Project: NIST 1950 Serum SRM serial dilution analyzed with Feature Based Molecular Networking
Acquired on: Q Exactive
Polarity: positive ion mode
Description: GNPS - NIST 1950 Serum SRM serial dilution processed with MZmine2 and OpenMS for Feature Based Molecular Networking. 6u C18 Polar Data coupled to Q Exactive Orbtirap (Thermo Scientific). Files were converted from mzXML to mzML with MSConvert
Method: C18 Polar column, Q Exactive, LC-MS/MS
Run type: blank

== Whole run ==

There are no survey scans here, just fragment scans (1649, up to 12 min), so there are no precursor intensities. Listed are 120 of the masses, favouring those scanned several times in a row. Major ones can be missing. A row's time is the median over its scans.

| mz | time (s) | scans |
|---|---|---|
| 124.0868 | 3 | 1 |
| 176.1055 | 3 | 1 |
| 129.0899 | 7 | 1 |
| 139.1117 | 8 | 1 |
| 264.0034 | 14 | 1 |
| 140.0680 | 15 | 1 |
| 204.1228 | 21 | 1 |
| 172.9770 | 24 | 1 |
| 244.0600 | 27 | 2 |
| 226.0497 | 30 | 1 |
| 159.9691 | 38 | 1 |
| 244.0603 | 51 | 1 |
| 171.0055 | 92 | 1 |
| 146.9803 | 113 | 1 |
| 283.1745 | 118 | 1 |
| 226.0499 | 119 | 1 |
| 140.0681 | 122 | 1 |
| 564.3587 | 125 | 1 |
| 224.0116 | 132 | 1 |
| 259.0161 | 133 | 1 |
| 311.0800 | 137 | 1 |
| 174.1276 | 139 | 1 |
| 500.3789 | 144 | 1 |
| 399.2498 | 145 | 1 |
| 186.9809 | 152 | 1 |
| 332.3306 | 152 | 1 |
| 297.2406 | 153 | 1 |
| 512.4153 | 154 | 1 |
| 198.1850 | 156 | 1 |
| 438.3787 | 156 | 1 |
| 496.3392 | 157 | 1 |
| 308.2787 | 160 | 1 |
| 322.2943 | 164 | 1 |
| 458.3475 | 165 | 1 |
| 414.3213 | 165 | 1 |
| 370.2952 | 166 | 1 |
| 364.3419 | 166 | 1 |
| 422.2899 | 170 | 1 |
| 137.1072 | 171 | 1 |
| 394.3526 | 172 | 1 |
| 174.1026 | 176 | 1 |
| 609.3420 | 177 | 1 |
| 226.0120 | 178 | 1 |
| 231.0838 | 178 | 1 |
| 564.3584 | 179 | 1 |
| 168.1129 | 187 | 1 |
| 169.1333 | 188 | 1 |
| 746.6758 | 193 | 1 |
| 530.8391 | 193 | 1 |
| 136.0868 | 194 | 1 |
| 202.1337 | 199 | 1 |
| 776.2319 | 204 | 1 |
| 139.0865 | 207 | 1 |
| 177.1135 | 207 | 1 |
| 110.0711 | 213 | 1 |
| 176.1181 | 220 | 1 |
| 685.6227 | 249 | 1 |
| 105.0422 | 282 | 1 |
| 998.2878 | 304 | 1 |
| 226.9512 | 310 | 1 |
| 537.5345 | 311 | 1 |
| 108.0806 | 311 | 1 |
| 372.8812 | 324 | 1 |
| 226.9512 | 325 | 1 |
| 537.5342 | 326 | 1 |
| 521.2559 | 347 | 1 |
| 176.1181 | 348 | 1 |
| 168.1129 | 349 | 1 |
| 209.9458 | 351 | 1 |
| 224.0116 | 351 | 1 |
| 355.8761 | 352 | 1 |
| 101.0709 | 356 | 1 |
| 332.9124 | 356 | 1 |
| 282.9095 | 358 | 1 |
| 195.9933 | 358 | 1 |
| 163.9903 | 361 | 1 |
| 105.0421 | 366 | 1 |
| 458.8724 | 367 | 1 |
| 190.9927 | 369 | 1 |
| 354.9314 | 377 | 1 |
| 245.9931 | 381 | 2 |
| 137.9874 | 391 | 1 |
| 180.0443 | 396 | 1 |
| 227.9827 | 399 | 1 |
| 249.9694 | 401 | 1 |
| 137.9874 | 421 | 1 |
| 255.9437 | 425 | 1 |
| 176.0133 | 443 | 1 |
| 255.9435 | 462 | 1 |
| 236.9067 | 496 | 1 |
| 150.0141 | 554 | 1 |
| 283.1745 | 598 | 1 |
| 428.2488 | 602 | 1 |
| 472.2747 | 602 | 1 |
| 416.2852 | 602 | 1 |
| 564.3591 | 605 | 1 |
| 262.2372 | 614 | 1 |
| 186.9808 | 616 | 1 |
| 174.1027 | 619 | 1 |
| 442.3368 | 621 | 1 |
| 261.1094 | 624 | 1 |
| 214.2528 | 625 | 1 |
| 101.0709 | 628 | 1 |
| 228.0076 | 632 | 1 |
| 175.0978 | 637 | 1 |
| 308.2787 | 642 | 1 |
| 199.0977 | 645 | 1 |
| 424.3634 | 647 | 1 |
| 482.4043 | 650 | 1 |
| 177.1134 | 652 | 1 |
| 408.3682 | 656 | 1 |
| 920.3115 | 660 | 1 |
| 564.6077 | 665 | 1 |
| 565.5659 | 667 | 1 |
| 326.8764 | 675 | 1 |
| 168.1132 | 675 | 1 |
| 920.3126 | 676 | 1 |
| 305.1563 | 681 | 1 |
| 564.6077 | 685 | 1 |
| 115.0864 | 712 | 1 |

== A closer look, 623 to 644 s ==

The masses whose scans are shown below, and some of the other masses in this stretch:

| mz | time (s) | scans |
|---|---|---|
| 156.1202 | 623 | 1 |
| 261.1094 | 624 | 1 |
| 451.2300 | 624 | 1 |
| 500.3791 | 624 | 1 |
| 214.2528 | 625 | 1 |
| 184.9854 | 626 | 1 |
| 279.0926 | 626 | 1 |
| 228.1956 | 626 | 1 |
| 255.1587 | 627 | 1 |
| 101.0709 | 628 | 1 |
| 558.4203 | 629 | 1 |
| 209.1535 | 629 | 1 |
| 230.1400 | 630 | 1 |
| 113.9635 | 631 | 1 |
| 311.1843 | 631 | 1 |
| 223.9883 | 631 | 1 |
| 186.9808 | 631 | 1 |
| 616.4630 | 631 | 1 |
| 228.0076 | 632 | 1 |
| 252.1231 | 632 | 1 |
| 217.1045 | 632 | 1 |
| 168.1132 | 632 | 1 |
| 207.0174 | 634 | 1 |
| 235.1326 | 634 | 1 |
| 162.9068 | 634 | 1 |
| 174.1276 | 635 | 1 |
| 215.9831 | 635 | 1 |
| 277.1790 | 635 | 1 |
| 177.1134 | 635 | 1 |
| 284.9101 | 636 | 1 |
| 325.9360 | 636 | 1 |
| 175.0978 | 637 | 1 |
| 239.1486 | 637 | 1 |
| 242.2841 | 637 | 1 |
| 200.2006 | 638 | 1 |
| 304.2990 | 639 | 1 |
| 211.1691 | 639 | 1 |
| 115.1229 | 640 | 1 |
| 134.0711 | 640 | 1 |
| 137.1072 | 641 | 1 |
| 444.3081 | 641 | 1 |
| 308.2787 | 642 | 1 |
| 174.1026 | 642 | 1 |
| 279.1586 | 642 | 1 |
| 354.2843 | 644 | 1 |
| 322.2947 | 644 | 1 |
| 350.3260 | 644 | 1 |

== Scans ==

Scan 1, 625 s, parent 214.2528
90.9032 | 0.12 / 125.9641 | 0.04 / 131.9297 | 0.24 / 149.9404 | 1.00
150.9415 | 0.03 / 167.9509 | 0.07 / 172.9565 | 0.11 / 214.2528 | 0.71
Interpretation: Ion formula probably C14H32N+. Much of the strong signal is not assigned to this ion.

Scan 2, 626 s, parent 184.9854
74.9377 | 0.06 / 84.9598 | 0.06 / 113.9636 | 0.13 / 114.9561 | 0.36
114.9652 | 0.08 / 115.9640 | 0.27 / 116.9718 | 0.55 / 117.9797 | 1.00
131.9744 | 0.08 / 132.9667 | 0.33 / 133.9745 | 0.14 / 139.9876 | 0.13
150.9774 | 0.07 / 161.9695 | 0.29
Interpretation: Reads as inorganic or metal-containing ion. Confidence 0.80.

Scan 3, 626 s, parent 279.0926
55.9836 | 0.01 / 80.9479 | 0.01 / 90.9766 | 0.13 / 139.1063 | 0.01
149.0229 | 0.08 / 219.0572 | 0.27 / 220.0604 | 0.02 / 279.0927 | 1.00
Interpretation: Ion formula probably C18H16OP+. This spectrum alone may not be enough to confirm it.

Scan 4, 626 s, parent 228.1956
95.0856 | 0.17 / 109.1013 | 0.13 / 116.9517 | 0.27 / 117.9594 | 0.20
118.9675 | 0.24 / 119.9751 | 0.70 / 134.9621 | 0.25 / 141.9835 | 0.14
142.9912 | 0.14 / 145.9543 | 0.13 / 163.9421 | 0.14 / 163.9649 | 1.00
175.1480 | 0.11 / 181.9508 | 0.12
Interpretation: Ion formula probably C13H26NO2+. Much of the strong signal is not assigned to this ion.

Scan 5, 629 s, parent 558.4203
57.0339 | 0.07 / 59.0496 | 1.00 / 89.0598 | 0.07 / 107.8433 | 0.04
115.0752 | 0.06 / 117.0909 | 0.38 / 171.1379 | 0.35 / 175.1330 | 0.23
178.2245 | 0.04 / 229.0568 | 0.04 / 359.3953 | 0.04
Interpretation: PPG (9), CC(O)COC(C)COC(C)COC(C)COC(C)COC(C)COC(C)COC(C)COC(C)CO or a close isomer (C27H56O10, [M+NH4]+). Confidence 0.90. Likely class: Organooxygen compounds.
Candidates for C27H56O10 [M+NH4]+, with the chance of each:
- PPG (9), CC(O)COC(C)COC(C)COC(C)COC(C)COC(C)COC(C)COC(C)COC(C)CO 0.31
- something else 0.69
Annotated peaks:
- 57.0339 C3H5O+
- 59.0496 C3H7O+
- 89.0598 C4H9O2+
- 115.0752 C6H11O2+
- 117.0909 C6H13O2+
- 171.1379 C10H19O2+
- 175.1330 C9H19O3+
- 229.0568 C6H13O9+

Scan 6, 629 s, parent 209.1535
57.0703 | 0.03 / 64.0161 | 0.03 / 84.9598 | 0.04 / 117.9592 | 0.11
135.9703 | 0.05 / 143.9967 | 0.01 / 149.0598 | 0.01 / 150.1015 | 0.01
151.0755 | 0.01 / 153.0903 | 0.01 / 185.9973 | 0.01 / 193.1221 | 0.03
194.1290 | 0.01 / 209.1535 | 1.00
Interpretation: Ion formula probably C13H21O2+. This spectrum alone may not be enough to confirm it.

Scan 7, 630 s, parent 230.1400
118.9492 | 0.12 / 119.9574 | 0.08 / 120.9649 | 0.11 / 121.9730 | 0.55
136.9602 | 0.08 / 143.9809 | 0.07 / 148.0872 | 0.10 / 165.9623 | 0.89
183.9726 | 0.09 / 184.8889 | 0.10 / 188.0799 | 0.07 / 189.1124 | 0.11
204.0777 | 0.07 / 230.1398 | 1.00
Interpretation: Ion formula probably C12H16N5+. This spectrum alone may not be enough to confirm it.

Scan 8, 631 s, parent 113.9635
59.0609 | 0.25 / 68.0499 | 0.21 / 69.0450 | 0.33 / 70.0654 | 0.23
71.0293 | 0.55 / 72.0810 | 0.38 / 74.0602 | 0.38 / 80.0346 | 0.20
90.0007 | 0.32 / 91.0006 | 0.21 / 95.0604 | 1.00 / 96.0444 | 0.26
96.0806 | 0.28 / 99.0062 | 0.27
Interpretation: No annotation.

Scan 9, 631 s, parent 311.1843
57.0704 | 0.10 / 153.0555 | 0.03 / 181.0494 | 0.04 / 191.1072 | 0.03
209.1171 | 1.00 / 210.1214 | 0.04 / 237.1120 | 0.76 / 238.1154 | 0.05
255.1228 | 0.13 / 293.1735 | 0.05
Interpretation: Ion C17H27O5+, likely [M+H]+ of C17H26O5; structure open. Confidence 0.83.
Annotated peaks:
- 57.0704 C4H9+
- 209.1171 C12H17O3+
- 237.1120 C13H17O4+
- 255.1228 C13H19O5+
- 293.1735 C17H25O4+

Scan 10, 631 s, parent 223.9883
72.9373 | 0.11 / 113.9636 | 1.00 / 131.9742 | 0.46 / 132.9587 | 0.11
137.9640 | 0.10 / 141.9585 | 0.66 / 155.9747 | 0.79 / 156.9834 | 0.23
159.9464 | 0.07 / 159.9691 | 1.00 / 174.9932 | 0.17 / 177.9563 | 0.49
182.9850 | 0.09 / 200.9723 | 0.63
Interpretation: Reads as inorganic or metal-containing ion. Confidence 0.80.

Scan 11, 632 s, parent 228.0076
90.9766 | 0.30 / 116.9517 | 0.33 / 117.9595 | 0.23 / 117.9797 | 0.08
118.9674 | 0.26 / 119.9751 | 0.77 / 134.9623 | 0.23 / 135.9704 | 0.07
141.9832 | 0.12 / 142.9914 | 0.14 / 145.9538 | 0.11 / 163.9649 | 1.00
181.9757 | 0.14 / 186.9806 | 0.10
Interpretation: Reads as inorganic or metal-containing ion. Confidence 0.80.

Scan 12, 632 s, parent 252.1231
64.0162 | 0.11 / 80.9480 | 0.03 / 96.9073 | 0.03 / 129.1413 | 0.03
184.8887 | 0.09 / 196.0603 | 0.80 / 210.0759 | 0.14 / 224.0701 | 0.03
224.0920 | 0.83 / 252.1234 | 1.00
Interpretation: [M+H]+ of C13H17NO4; best candidate, uncertain: CCOC(=O)c1cc(C(=O)OCC)c(C)nc1C. Confidence 0.54. Likely class: Pyridines and derivatives.
Candidates for C13H17NO4 [M+H]+, with the chance of each:
- CCOC(=O)c1cc(C(=O)OCC)c(C)nc1C 0.54
- something else 0.46
Annotated peaks:
- 196.0603 C9H10NO4+
- 210.0759 C10H12NO4+
- 224.0920 C11H14NO4+
- 252.1234 C13H18NO4+ precursor

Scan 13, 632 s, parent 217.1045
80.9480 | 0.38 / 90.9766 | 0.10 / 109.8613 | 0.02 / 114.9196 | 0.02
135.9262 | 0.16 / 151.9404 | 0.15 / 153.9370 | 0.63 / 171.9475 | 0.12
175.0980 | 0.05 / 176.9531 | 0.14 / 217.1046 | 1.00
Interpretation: Reads as inorganic or metal-containing ion. Confidence 0.80.

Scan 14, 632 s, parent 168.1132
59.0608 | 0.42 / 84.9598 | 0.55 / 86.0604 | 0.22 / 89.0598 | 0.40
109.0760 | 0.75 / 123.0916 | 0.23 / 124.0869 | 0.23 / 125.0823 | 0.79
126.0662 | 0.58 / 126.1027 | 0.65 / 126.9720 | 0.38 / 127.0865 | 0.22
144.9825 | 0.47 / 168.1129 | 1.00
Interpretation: Ion formula probably C8H14N3O+. This spectrum alone may not be enough to confirm it. Confidence 0.80.
Annotated peaks:
- 59.0608 C2H7N2+
- 86.0604 C4H8NO+
- 109.0760 C6H9N2+
- 123.0916 C7H11N2+
- 124.0869 C6H10N3+
- 126.0662 C5H8N3O+
- 126.1027 C6H12N3+
- 127.0865 C6H11N2O+
- 168.1129 C8H14N3O+ precursor

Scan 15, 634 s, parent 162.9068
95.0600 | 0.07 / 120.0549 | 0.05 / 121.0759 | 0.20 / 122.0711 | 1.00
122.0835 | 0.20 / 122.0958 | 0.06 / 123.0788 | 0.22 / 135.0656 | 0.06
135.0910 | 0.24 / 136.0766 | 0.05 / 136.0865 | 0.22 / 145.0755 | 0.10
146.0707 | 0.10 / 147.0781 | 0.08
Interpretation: No confident match or formula.

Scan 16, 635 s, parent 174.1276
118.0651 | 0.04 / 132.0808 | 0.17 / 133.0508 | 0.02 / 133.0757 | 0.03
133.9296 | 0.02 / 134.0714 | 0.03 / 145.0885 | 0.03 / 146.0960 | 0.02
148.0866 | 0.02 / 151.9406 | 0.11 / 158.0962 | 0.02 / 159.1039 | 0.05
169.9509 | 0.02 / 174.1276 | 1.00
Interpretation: [M+H]+ of C12H15N, probably 2,2,4-Trimethyl-1,2-dihydroquinoline, CC1=CC(C)(C)Nc2ccccc21. Confidence 0.78.
Candidates for C12H15N [M+H]+, with the chance of each:
- 2,2,4-Trimethyl-1,2-dihydroquinoline, CC1=CC(C)(C)Nc2ccccc21 0.78
- something else 0.22
Annotated peaks:
- 118.0651 C8H8N+
- 132.0808 C9H10N+
- 145.0885 C10H11N+•
- 146.0960 C10H12N+
- 158.0962 C11H12N+
- 159.1039 C11H13N+•
- 174.1276 C12H16N+ precursor

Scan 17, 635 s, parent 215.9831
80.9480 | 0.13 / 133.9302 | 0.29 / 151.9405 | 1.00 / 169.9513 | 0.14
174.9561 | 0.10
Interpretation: Reads as inorganic or metal-containing ion. Confidence 0.80.

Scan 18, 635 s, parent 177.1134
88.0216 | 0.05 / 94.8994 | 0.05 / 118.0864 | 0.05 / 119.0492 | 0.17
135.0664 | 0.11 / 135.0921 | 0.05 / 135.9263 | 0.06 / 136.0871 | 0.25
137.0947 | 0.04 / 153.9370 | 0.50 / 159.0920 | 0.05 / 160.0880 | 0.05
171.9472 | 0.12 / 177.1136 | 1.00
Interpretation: Ion formula probably C9H13N4+. This spectrum alone may not be enough to confirm it.

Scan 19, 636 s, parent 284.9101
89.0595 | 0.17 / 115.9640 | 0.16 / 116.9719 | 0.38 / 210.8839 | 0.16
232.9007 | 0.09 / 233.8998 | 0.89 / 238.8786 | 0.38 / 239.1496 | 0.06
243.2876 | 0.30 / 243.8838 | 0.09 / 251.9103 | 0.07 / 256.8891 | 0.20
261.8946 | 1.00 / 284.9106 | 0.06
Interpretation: Reads as inorganic or metal-containing ion. Confidence 0.80.

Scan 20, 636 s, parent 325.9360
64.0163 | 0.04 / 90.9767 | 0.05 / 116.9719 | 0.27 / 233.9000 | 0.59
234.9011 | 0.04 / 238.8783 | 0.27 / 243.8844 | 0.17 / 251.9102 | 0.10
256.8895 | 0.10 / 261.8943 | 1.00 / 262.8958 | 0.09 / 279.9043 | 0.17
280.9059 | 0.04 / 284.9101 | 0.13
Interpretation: Reads as inorganic or metal-containing ion. Confidence 0.80.

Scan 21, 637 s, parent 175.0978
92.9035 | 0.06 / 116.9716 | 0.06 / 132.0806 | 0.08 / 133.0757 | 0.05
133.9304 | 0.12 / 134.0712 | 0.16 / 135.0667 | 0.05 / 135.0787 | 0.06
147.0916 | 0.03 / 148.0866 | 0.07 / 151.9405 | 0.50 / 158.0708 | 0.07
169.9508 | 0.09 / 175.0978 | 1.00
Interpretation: Ion formula probably C9H11N4+. This spectrum alone may not be enough to confirm it.

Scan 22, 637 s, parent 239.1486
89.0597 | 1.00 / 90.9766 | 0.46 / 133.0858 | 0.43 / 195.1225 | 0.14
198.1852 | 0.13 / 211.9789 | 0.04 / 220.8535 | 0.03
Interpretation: [M+H]+ of C10H22O6; probably pentaethylene glycol, OCCOCCOCCOCCOCCO or a near isomer. Confidence 0.80. Likely class: Organooxygen compounds.
Candidates for C10H22O6 [M+H]+, with the chance of each:
- pentaethylene glycol, OCCOCCOCCOCCOCCO 0.43
- something else 0.57
Annotated peaks:
- 89.0597 C4H9O2+
- 133.0858 C6H13O3+
- 195.1225 C8H19O5+

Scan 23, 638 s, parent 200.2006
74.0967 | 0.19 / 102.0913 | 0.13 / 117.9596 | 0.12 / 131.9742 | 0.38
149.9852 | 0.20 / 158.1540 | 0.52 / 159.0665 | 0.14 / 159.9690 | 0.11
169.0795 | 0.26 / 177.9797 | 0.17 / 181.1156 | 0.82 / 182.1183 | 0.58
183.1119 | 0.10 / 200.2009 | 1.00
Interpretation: Ion C12H26NO+, likely [M+H]+ of C12H25NO; structure open.

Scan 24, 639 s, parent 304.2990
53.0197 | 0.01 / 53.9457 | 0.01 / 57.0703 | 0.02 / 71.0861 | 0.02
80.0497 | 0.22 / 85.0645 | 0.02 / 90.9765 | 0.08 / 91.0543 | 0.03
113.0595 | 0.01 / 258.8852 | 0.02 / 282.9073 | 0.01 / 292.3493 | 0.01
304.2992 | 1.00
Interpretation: [M]+ of C21H38N; probably Cetylpyridinium, CCCCCCCCCCCCCCCC[n+]1ccccc1 or a near isomer. Confidence 0.83. Likely class: Pyridines and derivatives.
Candidates for C21H38N [M]+, with the chance of each:
- Cetylpyridinium, CCCCCCCCCCCCCCCC[n+]1ccccc1 0.45
- something else 0.55
Annotated peaks:
- 57.0703 C4H9+
- 71.0861 C5H11+
- 80.0497 C5H6N+
- 91.0543 C7H7+
- 304.2992 C21H38N+ precursor

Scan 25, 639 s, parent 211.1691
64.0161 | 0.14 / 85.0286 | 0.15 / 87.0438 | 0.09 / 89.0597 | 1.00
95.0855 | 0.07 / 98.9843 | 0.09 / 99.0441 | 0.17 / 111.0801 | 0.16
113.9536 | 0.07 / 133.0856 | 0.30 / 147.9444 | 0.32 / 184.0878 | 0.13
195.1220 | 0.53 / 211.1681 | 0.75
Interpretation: Ion formula probably C13H23O2+. Confidence 0.81.
Annotated peaks:
- 85.0286 C4H5O2+
- 87.0438 C4H7O2+
- 95.0855 C7H11+
- 99.0441 C5H7O2+
- 111.0801 C7H11O+
- 211.1681 C13H23O2+ precursor

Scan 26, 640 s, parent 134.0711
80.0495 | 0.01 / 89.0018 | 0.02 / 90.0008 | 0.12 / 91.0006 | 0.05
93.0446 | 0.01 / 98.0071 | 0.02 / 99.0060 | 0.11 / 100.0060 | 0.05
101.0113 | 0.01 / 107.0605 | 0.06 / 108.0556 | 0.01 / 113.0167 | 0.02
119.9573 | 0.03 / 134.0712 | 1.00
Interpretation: Ion formula probably C7H8N3+. Possibly formed in the source.

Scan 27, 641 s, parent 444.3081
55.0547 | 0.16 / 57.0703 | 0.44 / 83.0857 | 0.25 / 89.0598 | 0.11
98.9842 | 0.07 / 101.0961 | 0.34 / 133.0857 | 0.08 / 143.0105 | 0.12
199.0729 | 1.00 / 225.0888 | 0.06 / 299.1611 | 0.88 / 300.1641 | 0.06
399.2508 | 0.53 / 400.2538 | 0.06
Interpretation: Ion C20H47NO7P+, likely [M+NH4]+ of C20H43O7P; structure open. Confidence 0.83.
Candidates for C20H43O7P [M+NH4]+, with the chance of each:
- CCCCCCOCCOP(=O)(OCCOCCCC)OCCOCCCC (in silico) 0.10
- something else 0.90
Annotated peaks:
- 55.0547 C4H7+
- 57.0703 C4H9+
- 83.0857 C6H11+
- 89.0598 C4H9O2+
- 98.9842 H4O4P+
- 101.0961 C6H13O+
- 133.0857 C6H13O3+
- 143.0105 C2H8O5P+
- 199.0729 C6H16O5P+
- 225.0888 C8H18O5P+
- 299.1611 C12H28O6P+
- 399.2508 C18H40O7P+

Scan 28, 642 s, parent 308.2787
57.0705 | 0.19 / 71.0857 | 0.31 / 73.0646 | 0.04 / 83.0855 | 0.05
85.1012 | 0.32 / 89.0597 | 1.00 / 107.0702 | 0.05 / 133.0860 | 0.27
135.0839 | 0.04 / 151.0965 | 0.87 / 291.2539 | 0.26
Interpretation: [M+NH4]+ of C16H34O4; a weak lead is 2-[2-(2-decoxyethoxy)ethoxy]ethanol, CCCCCCCCCCOCCOCCOCCO or something close to it. Confidence 0.52.
Candidates for C16H34O4 [M+NH4]+, with the chance of each:
- 2-[2-(2-decoxyethoxy)ethoxy]ethanol, CCCCCCCCCCOCCOCCOCCO 0.31
- 2-[2-[2-(8-methylnonoxy)ethoxy]ethoxy]ethanol, CC(C)CCCCCCCOCCOCCOCCO 0.14
- 2-[2-[2-(3-methylnonoxy)ethoxy]ethoxy]ethanol, CCCCCCC(C)CCOCCOCCOCCO 0.06
- 2-[2-[2-(7-methylnonoxy)ethoxy]ethoxy]ethanol, CCC(C)CCCCCCOCCOCCOCCO 0.04
- something else 0.45
Annotated peaks:
- 57.0705 C4H9+
- 71.0857 C5H11+
- 83.0855 C6H11+
- 85.1012 C6H13+
- 107.0702 C4H11O3+
- 151.0965 C6H15O4+
- 291.2539 C16H35O4+

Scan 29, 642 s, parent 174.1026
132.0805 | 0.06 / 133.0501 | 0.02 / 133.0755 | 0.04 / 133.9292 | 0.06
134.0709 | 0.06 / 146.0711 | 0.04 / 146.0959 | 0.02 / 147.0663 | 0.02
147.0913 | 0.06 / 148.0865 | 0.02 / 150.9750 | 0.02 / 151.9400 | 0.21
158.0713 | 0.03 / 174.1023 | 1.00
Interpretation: Ion formula probably C10H12N3+. This spectrum alone may not be enough to confirm it.

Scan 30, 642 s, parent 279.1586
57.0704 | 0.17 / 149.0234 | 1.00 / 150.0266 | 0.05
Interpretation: [M+H]+ of C16H22O4; a weak lead is Dibutyl phthalate, CCCCOC(=O)c1ccccc1C(=O)OCCCC or something close to it. Confidence 0.55. Likely class: Benzene and substituted derivatives.
Annotated peaks:
- 57.0704 C4H9+
- 149.0234 C8H5O3+

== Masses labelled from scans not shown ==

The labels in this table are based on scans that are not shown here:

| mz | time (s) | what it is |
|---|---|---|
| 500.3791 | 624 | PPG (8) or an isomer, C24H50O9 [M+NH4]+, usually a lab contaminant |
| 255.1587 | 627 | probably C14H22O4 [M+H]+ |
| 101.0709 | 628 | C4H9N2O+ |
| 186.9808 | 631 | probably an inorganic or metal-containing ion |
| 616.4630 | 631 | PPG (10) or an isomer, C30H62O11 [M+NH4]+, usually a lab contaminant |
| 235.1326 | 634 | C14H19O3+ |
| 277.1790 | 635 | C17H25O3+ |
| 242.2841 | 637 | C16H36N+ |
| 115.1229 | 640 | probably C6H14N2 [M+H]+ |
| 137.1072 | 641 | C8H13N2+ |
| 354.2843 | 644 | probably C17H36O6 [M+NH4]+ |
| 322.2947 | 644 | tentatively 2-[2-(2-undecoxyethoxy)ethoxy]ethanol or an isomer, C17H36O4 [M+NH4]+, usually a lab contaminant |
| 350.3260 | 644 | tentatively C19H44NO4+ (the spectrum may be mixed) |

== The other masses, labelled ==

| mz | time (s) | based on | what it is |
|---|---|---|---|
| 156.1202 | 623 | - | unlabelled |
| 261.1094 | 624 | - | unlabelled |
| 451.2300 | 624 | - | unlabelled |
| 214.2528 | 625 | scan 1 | tentatively C14H32N+ (the spectrum may be mixed) |
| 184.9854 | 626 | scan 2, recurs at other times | probably an inorganic or metal-containing ion (perhaps background, or a peak's tail) |
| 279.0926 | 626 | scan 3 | tentatively C18H16OP+ |
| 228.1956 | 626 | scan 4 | tentatively C13H26NO2+ (the spectrum may be mixed) |
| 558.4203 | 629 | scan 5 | PPG (9) or an isomer, C27H56O10 [M+NH4]+, usually a lab contaminant |
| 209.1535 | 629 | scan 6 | tentatively C13H21O2+ |
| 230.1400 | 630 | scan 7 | tentatively C12H16N5+ |
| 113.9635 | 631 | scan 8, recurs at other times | unlabelled (perhaps background, or a peak's tail) |
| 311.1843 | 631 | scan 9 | probably C17H26O5 [M+H]+ |
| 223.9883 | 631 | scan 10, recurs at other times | probably an inorganic or metal-containing ion (perhaps background, or a peak's tail) |
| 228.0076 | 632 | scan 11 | probably an inorganic or metal-containing ion |
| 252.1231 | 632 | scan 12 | tentatively CCOC(=O)c1cc(C(=O)OCC)c(C)nc1C, C13H17NO4 [M+H]+ |
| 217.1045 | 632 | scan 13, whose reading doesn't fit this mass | unlabelled |
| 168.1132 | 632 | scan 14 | tentatively C8H14N3O+ |
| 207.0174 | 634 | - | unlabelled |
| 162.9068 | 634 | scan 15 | unlabelled |
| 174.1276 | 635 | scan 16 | likely 2,2,4-Trimethyl-1,2-dihydroquinoline, C12H15N [M+H]+, usually a lab contaminant |
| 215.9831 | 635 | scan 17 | probably an inorganic or metal-containing ion |
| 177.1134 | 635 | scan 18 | tentatively C9H13N4+ |
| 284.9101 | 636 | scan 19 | probably an inorganic or metal-containing ion |
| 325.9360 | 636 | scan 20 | probably an inorganic or metal-containing ion |
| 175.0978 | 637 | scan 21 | tentatively C9H11N4+ |
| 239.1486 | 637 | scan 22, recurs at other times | likely pentaethylene glycol or an isomer, C10H22O6 [M+H]+, usually a lab contaminant (perhaps background, or a peak's tail) |
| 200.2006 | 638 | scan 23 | probably C12H25NO [M+H]+ |
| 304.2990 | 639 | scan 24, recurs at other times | likely Cetylpyridinium or an isomer, C21H38N [M]+, usually a lab contaminant (perhaps background, or a peak's tail) |
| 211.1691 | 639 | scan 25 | tentatively C13H23O2+ |
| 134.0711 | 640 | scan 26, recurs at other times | tentatively C7H8N3+ (perhaps background, or a peak's tail) |
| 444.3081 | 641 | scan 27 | probably C20H43O7P [M+NH4]+ |
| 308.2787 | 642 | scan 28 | tentatively 2-[2-(2-decoxyethoxy)ethoxy]ethanol or an isomer, C16H34O4 [M+NH4]+, usually a lab contaminant |
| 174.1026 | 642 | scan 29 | tentatively C10H12N3+ |
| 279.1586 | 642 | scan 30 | tentatively Dibutyl phthalate or an isomer, C16H22O4 [M+H]+, usually a lab contaminant |